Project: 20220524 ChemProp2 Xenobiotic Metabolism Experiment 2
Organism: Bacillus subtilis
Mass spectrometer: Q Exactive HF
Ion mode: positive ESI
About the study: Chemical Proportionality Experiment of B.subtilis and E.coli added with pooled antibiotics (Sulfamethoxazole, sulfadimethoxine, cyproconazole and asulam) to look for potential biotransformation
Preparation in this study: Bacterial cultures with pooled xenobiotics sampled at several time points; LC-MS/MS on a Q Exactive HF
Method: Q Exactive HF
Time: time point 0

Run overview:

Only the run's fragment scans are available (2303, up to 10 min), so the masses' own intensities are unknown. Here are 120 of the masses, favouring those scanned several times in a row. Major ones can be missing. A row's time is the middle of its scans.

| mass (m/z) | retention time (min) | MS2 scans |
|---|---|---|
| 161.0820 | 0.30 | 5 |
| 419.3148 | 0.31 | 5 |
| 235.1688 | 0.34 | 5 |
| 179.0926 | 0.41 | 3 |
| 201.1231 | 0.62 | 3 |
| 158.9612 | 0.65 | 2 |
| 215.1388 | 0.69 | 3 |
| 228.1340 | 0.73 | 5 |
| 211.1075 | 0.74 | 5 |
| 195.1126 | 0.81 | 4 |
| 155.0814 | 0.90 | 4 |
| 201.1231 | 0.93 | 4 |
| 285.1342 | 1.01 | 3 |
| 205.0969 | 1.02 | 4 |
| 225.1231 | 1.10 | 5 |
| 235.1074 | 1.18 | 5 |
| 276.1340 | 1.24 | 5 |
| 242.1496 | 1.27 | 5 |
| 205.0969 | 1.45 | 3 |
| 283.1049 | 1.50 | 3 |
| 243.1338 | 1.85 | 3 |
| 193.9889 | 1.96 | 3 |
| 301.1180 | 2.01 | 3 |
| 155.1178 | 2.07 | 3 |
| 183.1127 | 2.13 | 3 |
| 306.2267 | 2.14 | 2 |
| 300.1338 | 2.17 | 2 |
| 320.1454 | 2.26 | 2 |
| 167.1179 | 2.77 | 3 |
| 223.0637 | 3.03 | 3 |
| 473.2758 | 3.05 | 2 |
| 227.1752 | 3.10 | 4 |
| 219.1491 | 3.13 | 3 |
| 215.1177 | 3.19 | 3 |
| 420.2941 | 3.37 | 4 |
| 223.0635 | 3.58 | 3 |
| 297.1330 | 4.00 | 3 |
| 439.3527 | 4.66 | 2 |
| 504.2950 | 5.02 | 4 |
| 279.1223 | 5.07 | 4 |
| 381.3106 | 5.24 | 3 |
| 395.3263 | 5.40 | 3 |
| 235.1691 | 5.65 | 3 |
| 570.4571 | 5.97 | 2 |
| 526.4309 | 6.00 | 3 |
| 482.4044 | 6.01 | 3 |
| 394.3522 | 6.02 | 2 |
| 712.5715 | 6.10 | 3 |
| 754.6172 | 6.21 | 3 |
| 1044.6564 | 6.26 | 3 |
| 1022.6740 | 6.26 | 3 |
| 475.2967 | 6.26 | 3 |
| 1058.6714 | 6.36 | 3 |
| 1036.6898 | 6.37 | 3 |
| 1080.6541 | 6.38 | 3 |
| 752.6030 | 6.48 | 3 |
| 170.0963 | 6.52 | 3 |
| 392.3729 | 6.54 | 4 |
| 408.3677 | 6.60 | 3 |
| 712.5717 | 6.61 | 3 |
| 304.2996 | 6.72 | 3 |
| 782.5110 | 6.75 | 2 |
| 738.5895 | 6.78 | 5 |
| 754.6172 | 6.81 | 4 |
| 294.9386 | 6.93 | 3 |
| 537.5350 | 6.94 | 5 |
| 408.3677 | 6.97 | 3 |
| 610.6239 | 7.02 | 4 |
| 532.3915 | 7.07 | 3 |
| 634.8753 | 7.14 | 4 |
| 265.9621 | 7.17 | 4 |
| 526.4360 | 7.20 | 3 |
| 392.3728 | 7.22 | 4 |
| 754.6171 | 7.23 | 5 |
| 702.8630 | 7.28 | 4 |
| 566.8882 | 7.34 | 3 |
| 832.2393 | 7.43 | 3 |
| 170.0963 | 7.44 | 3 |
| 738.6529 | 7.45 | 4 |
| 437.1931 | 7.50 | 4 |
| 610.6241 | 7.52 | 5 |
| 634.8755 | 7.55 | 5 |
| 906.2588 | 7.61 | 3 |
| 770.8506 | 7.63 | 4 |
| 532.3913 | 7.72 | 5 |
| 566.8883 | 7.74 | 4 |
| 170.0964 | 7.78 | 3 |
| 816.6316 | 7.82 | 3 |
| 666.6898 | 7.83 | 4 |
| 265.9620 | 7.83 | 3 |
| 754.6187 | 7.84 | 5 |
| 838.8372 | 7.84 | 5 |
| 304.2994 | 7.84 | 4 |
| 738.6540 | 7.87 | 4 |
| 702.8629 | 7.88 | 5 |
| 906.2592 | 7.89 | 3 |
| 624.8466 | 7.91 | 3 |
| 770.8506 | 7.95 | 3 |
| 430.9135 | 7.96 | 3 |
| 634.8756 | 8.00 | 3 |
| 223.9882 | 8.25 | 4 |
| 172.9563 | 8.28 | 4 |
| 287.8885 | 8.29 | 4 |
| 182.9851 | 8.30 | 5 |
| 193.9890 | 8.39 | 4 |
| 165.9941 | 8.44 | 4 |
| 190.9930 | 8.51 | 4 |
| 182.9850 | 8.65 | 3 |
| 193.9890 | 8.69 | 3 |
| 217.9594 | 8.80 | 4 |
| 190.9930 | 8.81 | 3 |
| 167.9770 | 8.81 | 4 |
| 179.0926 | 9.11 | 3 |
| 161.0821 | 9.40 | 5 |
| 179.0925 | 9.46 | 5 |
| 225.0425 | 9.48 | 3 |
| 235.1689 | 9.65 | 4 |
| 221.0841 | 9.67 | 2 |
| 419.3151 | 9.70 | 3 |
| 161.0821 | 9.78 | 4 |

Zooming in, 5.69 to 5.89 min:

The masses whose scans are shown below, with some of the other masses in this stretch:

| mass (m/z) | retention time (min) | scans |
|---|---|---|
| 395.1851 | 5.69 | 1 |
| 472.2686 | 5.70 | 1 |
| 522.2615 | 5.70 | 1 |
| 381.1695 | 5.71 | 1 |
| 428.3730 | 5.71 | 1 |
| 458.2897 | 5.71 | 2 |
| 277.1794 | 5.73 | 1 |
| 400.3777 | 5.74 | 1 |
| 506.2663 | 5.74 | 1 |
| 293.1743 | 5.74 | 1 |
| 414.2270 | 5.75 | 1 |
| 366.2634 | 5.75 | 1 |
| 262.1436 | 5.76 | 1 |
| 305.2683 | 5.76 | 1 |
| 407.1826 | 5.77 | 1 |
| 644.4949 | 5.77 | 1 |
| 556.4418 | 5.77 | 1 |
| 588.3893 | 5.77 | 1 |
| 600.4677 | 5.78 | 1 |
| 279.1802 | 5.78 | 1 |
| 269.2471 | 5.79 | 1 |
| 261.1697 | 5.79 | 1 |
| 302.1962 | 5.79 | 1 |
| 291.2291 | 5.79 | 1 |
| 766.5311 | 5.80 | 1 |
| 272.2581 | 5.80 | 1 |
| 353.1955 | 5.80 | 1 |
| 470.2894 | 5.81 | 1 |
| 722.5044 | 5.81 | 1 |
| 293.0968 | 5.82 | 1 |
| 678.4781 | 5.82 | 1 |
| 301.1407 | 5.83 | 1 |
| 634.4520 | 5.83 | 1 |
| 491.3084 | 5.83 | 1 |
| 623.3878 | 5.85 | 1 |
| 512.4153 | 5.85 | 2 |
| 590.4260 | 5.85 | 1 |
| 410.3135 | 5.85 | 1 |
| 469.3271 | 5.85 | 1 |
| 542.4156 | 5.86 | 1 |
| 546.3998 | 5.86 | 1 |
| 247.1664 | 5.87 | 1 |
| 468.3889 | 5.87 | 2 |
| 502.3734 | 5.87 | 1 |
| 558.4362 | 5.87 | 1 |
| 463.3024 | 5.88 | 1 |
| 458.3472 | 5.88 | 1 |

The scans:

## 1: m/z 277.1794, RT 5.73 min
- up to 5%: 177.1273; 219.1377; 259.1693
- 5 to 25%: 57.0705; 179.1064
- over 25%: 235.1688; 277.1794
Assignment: Composition C17H25O3+; not identified further.
Peak assignments:
  277.1794 = C17H25O3+ precursor
  235.1688 = C15H23O2+ loss of C2H2O
  179.1064 = C11H15O2+ loss of C6H10O
  57.0705 = C4H9+

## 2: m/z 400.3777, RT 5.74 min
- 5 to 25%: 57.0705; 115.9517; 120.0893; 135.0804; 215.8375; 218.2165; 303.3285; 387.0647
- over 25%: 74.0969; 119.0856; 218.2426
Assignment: Best ion formula, uncertain: C24H50NO3+.
Peak assignments:
  135.0804 = C9H11O+
  119.0856 = C9H11+
  74.0969 = C4H12N+
  57.0705 = C4H9+

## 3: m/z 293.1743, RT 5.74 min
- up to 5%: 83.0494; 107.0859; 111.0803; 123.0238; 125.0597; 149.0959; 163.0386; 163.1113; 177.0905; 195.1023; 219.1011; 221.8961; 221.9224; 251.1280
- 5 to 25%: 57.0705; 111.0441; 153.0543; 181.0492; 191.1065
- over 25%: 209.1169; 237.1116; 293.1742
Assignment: C17H25O4+; most likely C17H24O4 as [M+H]+. No structure assigned.
Peak assignments:
  293.1742 = C17H25O4+ precursor
  251.1280 = C14H19O4+ loss of C3H6
  237.1116 = C13H17O4+ loss of C4H8
  219.1011 = C13H15O3+ loss of C4H10O
  209.1169 = C12H17O3+ loss of C5H8O
  195.1023 = C11H15O3+ loss of C6H10O
  191.1065 = C12H15O2+ loss of C5H10O2
  181.0492 = C9H9O4+ loss of C8H16
  177.0905 = C11H13O2+ loss of C6H12O2
  163.1113 = C11H15O+ loss of C6H10O3
  163.0386 = C9H7O3+ loss of C8H18O
  153.0543 = C8H9O3+ loss of C9H16O
  149.0959 = C10H13O+ loss of C7H12O3
  125.0597 = C7H9O2+ loss of C10H16O2
  111.0803 = C7H11O+ loss of C10H14O3
  111.0441 = C6H7O2+ loss of C11H18O2
  107.0859 = C8H11+ loss of C9H14O4
  83.0494 = C5H7O+
  57.0705 = C4H9+

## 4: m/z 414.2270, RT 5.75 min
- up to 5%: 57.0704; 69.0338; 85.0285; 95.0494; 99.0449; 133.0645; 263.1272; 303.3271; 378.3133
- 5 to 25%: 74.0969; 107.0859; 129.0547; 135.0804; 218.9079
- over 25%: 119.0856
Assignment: Composition C24H32NO5+; not identified further.
Peak assignments:
  135.0804 = C9H11O+
  133.0645 = C9H9O+
  129.0547 = C6H9O3+
  119.0856 = C9H11+
  107.0859 = C8H11+

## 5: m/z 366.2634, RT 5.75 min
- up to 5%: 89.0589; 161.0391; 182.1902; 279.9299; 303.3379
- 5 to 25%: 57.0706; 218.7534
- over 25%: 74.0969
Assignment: Best ion formula, uncertain: C21H36NO4+.
Peak assignments:
  74.0969 = C4H12N+
  57.0706 = C4H9+

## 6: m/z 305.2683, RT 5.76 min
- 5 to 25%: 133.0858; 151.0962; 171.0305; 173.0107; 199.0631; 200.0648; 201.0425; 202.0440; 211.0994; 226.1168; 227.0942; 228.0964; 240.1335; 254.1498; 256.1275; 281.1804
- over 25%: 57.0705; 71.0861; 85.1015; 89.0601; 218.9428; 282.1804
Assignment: Composition C17H37O4+; not identified further. This ion alone may not settle the call.
Peak assignments:
  151.0962 = C6H15O4+ loss of C11H22
  85.1015 = C6H13+
  71.0861 = C5H11+
  57.0705 = C4H9+

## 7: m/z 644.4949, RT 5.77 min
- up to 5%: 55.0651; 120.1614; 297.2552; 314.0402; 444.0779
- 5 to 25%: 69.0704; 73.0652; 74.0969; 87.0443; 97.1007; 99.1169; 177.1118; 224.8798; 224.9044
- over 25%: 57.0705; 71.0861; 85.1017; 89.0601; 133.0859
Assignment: Tentatively CCCCCCCCCCCCOCCOCCOCCOCCOCCOCCOCCOCCOCCOCCO or a related isomer (C32H66O11, [M+NH4]+). Class: Organooxygen compounds.
Peak assignments:
  177.1118 = C8H17O4+
  133.0859 = C6H13O3+
  99.1169 = C7H15+
  97.1007 = C7H13+
  89.0601 = C4H9O2+
  87.0443 = C4H7O2+
  85.1017 = C6H13+
  73.0652 = C4H9O+
  71.0861 = C5H11+
  69.0704 = C5H9+
  57.0705 = C4H9+

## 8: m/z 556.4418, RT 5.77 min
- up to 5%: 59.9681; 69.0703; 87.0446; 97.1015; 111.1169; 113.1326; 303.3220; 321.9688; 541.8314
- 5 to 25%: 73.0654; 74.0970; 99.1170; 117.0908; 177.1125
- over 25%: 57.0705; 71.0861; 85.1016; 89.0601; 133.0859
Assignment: Likely Octaethylene glycol monododecyl ether, CCCCCCCCCCCCOCCOCCOCCOCCOCCOCCOCCOCCO or a close isomer (C28H58O9, [M+NH4]+). Class: Organooxygen compounds.
Peak assignments:
  177.1125 = C8H17O4+
  133.0859 = C6H13O3+
  117.0908 = C6H13O2+
  111.1169 = C8H15+
  99.1170 = C7H15+
  97.1015 = C7H13+
  89.0601 = C4H9O2+
  85.1016 = C6H13+
  73.0654 = C4H9O+
  71.0861 = C5H11+
  69.0703 = C5H9+
  57.0705 = C4H9+

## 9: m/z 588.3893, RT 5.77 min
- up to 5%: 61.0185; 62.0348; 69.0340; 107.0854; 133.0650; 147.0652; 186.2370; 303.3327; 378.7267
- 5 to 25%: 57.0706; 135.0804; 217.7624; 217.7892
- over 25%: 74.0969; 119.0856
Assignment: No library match. Tentative formulas, best first: C34H54NO7+, score 0.73. Assuming C34H54NO7+: fragment formulas: 135.0804 C9H11O+, 119.0856 C9H11+, 74.0969 C4H12N+, 57.0706 C4H9+.

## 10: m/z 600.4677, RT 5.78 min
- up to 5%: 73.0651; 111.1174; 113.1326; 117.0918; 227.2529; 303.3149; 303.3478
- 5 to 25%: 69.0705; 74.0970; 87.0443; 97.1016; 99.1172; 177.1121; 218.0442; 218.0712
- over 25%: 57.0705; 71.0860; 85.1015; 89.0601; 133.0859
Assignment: Composition C30H66NO10+; not identified further. Class: Organooxygen compounds.
Peak assignments:
  177.1121 = C8H17O4+
  133.0859 = C6H13O3+
  113.1326 = C8H17+
  99.1172 = C7H15+
  97.1016 = C7H13+
  89.0601 = C4H9O2+
  87.0443 = C4H7O2+
  85.1015 = C6H13+
  73.0651 = C4H9O+
  71.0860 = C5H11+
  69.0705 = C5H9+
  57.0705 = C4H9+

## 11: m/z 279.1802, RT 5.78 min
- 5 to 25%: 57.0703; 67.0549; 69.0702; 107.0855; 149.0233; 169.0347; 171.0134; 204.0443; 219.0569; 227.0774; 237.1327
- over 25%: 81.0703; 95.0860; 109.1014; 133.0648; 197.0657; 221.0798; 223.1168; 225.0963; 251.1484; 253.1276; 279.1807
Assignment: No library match. No formula scored well. Neutral losses: C2H4 to 251.1484, C3H6 to 237.1327, C4H8 to 223.1168. Fragments with one fitting formula: 69.0702 C5H9+, 57.0703 C4H9+.

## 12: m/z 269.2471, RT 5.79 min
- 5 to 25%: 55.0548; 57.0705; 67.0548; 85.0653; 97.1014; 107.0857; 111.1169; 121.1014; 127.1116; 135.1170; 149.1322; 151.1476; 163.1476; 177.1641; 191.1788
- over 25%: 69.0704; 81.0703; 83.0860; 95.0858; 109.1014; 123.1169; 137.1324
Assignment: C17H33O2+; most likely C17H32O2 as [M+H]+. No structure assigned.
Candidates for C17H32O2 [M+H]+, with the chance of each:
  CC(O)CC1C(C)(O)CCC2C(C)(C)CCCC21C (0.16)
  something else (0.84)
Peak assignments:
  191.1788 = C14H23+
  151.1476 = C11H19+ loss of C6H14O2
  137.1324 = C10H17+ loss of C7H16O2
  135.1170 = C10H15+
  127.1116 = C8H15O+ loss of C9H18O
  123.1169 = C9H15+ loss of C8H18O2
  121.1014 = C9H13+
  111.1169 = C8H15+ loss of C9H18O2
  109.1014 = C8H13+ loss of C9H20O2
  107.0857 = C8H11+
  97.1014 = C7H13+ loss of C10H20O2
  95.0858 = C7H11+ loss of C10H22O2
  85.0653 = C5H9O+ loss of C12H24O
  83.0860 = C6H11+ loss of C11H22O2
  81.0703 = C6H9+ loss of C11H24O2
  69.0704 = C5H9+
  67.0548 = C5H7+
  57.0705 = C4H9+
  55.0548 = C4H7+

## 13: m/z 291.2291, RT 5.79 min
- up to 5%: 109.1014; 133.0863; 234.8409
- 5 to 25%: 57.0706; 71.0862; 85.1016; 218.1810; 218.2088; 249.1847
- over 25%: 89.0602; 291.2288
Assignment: Appears at about the same time as scan 12, and together they fit one molecule, C17H32O2, as [M+H]+ there and [M+Na]+ here. Going by this scan only: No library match. No formula scored well. Fragments with one fitting formula: 133.0863 C6H13O3+, 109.1014 C8H13+, 89.0602 C4H9O2+, 85.1016 C6H13+.

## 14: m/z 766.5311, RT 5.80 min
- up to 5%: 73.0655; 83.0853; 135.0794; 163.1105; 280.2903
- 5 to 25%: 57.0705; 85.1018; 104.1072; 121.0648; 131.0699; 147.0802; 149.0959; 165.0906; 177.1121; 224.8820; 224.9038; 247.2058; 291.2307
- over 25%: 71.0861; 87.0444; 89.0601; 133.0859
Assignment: Tentatively CCCCCCCCCc1ccc(OCCOCCOCCOCCOCCOCCOCCOCCOCCOCCOCCOCCO)cc1 or a related isomer (C39H72O13, [M+NH4]+). Class: Phenol ethers.
Candidates for C39H72O13 [M+NH4]+, with the chance of each:
  CCCCCCCCCc1ccc(OCCOCCOCCOCCOCCOCCOCCOCCOCCOCCOCCOCCO)cc1 (0.34)
  CCCCCCC(C)(C)c1ccc(OCCOCCOCCOCCOCCOCCOCCOCCOCCOCCOCCOCCO)cc1 (0.10)
  CCC(C)CCC(CC)c1ccc(OCCOCCOCCOCCOCCOCCOCCOCCOCCOCCOCCOCCO)cc1 (0.06)
  CCCCC(CCCC)c1ccc(OCCOCCOCCOCCOCCOCCOCCOCCOCCOCCOCCOCCO)cc1 (0.03)
  something else (0.47)
Peak assignments:
  247.2058 = C17H27O+
  177.1121 = C8H17O4+
  165.0906 = C10H13O2+
  149.0959 = C10H13O+
  147.0802 = C10H11O+
  133.0859 = C6H13O3+
  131.0699 = C6H11O3+
  121.0648 = C8H9O+
  89.0601 = C4H9O2+
  87.0444 = C4H7O2+
  85.1018 = C6H13+
  71.0861 = C5H11+
  57.0705 = C4H9+

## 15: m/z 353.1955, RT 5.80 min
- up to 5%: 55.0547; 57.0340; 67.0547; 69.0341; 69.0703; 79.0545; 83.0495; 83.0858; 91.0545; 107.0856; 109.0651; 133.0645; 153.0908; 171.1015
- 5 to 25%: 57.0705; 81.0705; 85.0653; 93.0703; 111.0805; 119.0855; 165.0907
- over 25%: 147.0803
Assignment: C19H29O6+; most likely C19H28O6 as [M+H]+. No structure assigned.
Peak assignments:
  171.1015 = C9H15O3+ loss of C10H14O3
  165.0907 = C10H13O2+ loss of C9H16O4
  153.0908 = C9H13O2+
  147.0803 = C10H11O+
  119.0855 = C9H11+
  111.0805 = C7H11O+
  109.0651 = C7H9O+
  93.0703 = C7H9+
  91.0545 = C7H7+
  85.0653 = C5H9O+
  81.0705 = C6H9+
  69.0341 = C4H5O+
  57.0705 = C4H9+

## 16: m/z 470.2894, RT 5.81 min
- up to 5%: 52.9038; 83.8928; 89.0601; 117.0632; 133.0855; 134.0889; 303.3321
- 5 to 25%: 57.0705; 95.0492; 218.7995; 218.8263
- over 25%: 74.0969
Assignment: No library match. Tentative formulas, best first: C28H40NO5+, score 0.53. The first would be C28H39NO5 as [M+H]+. Assuming C28H40NO5+: peaks explained: 95.0492 C6H7O+, 74.0969 C4H12N+, 57.0705 C4H9+.

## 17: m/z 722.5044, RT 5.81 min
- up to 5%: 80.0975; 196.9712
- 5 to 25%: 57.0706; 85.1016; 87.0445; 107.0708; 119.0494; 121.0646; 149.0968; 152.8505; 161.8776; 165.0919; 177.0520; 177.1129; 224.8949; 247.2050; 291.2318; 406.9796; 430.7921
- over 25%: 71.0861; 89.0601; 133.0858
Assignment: Tentatively CCCCCCCCCc1ccc(OCCOCCOCCOCCOCCOCCOCCOCCOCCOCCOCCO)cc1 or a related isomer (C37H68O12, [M+NH4]+). Class: Phenol ethers.
Candidates for C37H68O12 [M+NH4]+, with the chance of each:
  CCCCCCCCCc1ccc(OCCOCCOCCOCCOCCOCCOCCOCCOCCOCCOCCO)cc1 (0.37)
  CCCCCCC(C)(C)c1ccc(OCCOCCOCCOCCOCCOCCOCCOCCOCCOCCOCCO)cc1 (0.11)
  CCC(C)CCC(CC)c1ccc(OCCOCCOCCOCCOCCOCCOCCOCCOCCOCCOCCO)cc1 (0.06)
  something else (0.46)
Peak assignments:
  291.2318 = C19H31O2+
  247.2050 = C17H27O+
  177.1129 = C8H17O4+
  165.0919 = C10H13O2+
  149.0968 = C10H13O+
  133.0858 = C6H13O3+
  121.0646 = C8H9O+
  119.0494 = C8H7O+
  107.0708 = C4H11O3+
  89.0601 = C4H9O2+
  87.0445 = C4H7O2+
  85.1016 = C6H13+
  71.0861 = C5H11+
  57.0706 = C4H9+

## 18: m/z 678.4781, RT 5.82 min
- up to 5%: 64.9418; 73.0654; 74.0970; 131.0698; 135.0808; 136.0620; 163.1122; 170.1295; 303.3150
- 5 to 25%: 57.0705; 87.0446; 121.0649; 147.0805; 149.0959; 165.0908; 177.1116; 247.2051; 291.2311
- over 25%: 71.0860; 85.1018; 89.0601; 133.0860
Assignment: C35H68NO11+; most likely C35H64O11 as [M+NH4]+. No structure assigned. Class: Phenol ethers.
Candidates for C35H64O11 [M+NH4]+, with the chance of each:
  CCCCCCCCCc1ccc(OCCOCCOCCOCCOCCOCCOCCOCCOCCOCCO)cc1 (0.29)
  CCCCCCC(C)(C)c1ccc(OCCOCCOCCOCCOCCOCCOCCOCCOCCOCCO)cc1 (0.14)
  CC(C)C(C)CC(C)(C)c1ccc(OCCOCCOCCOCCOCCOCCOCCOCCOCCOCCO)cc1 (0.06)
  CC(C)CCCCCCc1ccc(OCCOCCOCCOCCOCCOCCOCCOCCOCCOCCO)cc1 (0.03)
  something else (0.48)
Peak assignments:
  291.2311 = C19H31O2+
  247.2051 = C17H27O+
  177.1116 = C8H17O4+
  165.0908 = C10H13O2+
  163.1122 = C11H15O+
  149.0959 = C10H13O+
  147.0805 = C10H11O+
  135.0808 = C9H11O+
  133.0860 = C6H13O3+
  131.0698 = C6H11O3+
  121.0649 = C8H9O+
  89.0601 = C4H9O2+
  87.0446 = C4H7O2+
  85.1018 = C6H13+
  71.0860 = C5H11+
  57.0705 = C4H9+

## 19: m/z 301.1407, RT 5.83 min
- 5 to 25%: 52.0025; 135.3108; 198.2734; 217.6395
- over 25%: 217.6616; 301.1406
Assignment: Best ion formula, uncertain: C16H22NaO4+. This ion alone may not settle the call. Some main peaks are unassigned, so the spectrum may be mixed.

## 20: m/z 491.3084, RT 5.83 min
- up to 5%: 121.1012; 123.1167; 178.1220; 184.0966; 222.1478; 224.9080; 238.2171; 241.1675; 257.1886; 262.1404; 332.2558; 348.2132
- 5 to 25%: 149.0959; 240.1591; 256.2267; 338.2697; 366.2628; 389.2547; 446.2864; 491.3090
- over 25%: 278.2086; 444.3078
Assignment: Best ion formula, uncertain: C25H44N2NaO6+.

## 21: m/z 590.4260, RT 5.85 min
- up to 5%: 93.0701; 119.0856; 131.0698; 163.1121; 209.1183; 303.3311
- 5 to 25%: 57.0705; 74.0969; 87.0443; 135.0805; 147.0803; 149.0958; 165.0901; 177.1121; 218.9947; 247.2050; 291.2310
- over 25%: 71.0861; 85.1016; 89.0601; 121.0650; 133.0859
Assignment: Tentatively CCCCCCCCCc1ccc(OCCOCCOCCOCCOCCOCCOCCOCCO)cc1 or a related isomer (C31H56O9, [M+NH4]+). Class: Phenol ethers.
Candidates for C31H56O9 [M+NH4]+, with the chance of each:
  CCCCCCCCCc1ccc(OCCOCCOCCOCCOCCOCCOCCOCCO)cc1 (0.42)
  CCCCCCC(C)(C)c1ccc(OCCOCCOCCOCCOCCOCCOCCOCCO)cc1 (0.07)
  CCC(C)CCC(CC)c1ccc(OCCOCCOCCOCCOCCOCCOCCOCCO)cc1 (0.03)
  something else (0.48)
Peak assignments:
  291.2310 = C19H31O2+
  247.2050 = C17H27O+
  149.0958 = C10H13O+
  147.0803 = C10H11O+
  135.0805 = C9H11O+
  121.0650 = C8H9O+
  87.0443 = C4H7O2+
  85.1016 = C6H13+
  71.0861 = C5H11+
  57.0705 = C4H9+

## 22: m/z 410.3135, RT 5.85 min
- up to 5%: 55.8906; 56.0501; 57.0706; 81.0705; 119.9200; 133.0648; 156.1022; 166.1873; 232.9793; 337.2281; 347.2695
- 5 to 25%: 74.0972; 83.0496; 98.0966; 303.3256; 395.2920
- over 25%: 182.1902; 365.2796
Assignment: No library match. No formula scored well. Fragments with one fitting formula: 98.0966 C6H12N+, 83.0496 C5H7O+.

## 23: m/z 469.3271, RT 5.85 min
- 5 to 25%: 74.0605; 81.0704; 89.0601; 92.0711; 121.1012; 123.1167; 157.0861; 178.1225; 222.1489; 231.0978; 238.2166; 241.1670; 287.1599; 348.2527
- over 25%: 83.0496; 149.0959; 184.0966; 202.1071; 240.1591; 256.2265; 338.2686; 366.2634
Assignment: Best ion formula, uncertain: C25H45N2O6+.
Peak assignments:
  366.2634 = C21H36NO4+ loss of C4H9NO2
  348.2527 = C21H34NO3+ loss of C4H11NO3
  338.2686 = C20H36NO3+ loss of C5H9NO3
  287.1599 = C13H23N2O5+ loss of C12H22O
  256.2265 = C15H30NO2+
  240.1591 = C13H22NO3+
  238.2166 = C15H28NO+
  231.0978 = C9H15N2O5+
  222.1489 = C13H20NO2+
  202.1071 = C9H16NO4+
  184.0966 = C9H14NO3+
  178.1225 = C11H16NO+
  157.0861 = C8H13O3+
  149.0959 = C10H13O+
  123.1167 = C9H15+
  121.1012 = C9H13+
  92.0711 = C3H10NO2+
  83.0496 = C5H7O+
  81.0704 = C6H9+
  74.0605 = C3H8NO+

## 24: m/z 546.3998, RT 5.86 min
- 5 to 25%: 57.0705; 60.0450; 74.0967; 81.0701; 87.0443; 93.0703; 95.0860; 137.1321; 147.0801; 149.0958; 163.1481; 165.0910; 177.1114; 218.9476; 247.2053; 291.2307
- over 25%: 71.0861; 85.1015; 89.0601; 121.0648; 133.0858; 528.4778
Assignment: [M+NH4]+ of C29H52O8; best candidate, uncertain: CCCCCCCCCc1ccc(OCCOCCOCCOCCOCCOCCOCCO)cc1. Class: Phenol ethers.
Candidates for C29H52O8 [M+NH4]+, with the chance of each:
  CCCCCCCCCc1ccc(OCCOCCOCCOCCOCCOCCOCCO)cc1 (0.52)
  CCCCCCC(C)(C)c1ccc(OCCOCCOCCOCCOCCOCCOCCO)cc1 (0.09)
  CCC(C)CCC(CC)c1ccc(OCCOCCOCCOCCOCCOCCOCCO)cc1 (0.04)
  something else (0.35)
Peak assignments:
  247.2053 = C17H27O+
  165.0910 = C10H13O2+
  163.1481 = C12H19+
  149.0958 = C10H13O+
  147.0801 = C10H11O+
  137.1321 = C10H17+
  121.0648 = C8H9O+
  95.0860 = C7H11+
  93.0703 = C7H9+
  87.0443 = C4H7O2+
  85.1015 = C6H13+
  81.0701 = C6H9+
  71.0861 = C5H11+
  57.0705 = C4H9+

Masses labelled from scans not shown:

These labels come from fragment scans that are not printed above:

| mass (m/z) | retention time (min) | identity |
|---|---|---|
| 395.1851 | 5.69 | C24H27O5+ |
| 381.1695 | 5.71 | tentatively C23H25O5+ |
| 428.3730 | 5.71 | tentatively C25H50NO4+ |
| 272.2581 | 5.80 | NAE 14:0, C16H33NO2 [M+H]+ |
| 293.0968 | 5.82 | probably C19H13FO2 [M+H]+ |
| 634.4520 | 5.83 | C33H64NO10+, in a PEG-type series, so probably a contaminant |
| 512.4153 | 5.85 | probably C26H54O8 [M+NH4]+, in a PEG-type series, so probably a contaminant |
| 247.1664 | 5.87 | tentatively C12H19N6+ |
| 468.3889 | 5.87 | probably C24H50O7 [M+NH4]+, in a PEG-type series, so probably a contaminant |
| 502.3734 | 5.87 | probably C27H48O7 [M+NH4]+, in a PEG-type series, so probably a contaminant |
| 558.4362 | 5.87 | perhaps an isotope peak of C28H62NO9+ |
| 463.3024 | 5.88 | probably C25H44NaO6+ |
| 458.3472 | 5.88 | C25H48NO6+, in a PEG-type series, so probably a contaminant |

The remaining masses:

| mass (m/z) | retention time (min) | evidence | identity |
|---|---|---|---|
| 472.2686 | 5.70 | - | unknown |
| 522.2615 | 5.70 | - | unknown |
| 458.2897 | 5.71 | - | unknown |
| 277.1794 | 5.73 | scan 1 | C17H25O3+ |
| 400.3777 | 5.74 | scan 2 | tentatively C24H50NO3+ |
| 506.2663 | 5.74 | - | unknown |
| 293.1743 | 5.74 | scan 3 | probably C17H24O4 [M+H]+ |
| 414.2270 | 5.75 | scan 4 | C24H32NO5+ |
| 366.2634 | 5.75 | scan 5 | tentatively C21H36NO4+ |
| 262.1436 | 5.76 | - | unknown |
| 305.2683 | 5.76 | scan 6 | probably C17H37O4+ |
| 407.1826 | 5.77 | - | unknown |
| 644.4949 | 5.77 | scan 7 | tentatively CCCCCCCCCCCCOCCOCCOCCOCCOCCOCCOCCOCCOCCOCCO or an isomer, C32H66O11 [M+NH4]+, usually a lab contaminant |
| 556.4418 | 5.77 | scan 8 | likely Octaethylene glycol monododecyl ether or an isomer, C28H58O9 [M+NH4]+, usually a lab contaminant |
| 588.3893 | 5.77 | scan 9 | unknown |
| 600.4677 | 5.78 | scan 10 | C30H66NO10+, in a PEG-type series, so probably a contaminant |
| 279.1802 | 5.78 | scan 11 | unknown |
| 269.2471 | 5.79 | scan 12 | probably C17H32O2 [M+H]+ |
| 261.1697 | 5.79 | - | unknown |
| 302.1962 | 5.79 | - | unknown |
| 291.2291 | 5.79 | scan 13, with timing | probably [M+Na]+ of the molecule that gives 269.2471 (C17H32O2) |
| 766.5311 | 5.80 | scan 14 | tentatively CCCCCCCCCc1ccc(OCCOCCOCCOCCOCCOCCOCCOCCOCCOCCOCCOCCO)cc1 or an isomer, C39H72O13 [M+NH4]+, usually a lab contaminant |
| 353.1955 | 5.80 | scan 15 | probably C19H28O6 [M+H]+ |
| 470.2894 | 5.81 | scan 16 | unknown |
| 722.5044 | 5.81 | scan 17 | tentatively CCCCCCCCCc1ccc(OCCOCCOCCOCCOCCOCCOCCOCCOCCOCCOCCO)cc1 or an isomer, C37H68O12 [M+NH4]+, usually a lab contaminant |
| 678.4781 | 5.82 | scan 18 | probably C35H64O11 [M+NH4]+, in a PEG-type series, so probably a contaminant |
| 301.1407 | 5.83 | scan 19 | tentatively C16H22NaO4+ (the spectrum may be mixed) |
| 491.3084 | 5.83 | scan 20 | tentatively C25H44N2NaO6+ |
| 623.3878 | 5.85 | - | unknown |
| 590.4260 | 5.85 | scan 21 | tentatively CCCCCCCCCc1ccc(OCCOCCOCCOCCOCCOCCOCCOCCO)cc1 or an isomer, C31H56O9 [M+NH4]+, usually a lab contaminant |
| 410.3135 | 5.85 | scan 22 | unknown |
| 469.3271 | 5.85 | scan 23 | tentatively C25H45N2O6+ |
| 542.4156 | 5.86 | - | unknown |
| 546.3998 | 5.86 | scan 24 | tentatively CCCCCCCCCc1ccc(OCCOCCOCCOCCOCCOCCOCCO)cc1, C29H52O8 [M+NH4]+, usually a lab contaminant |

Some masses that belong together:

- At 5.79 min, 2 masses probably come from one molecule, C17H32O2: 269.2471 [M+H]+ and 291.2291 [M+Na]+.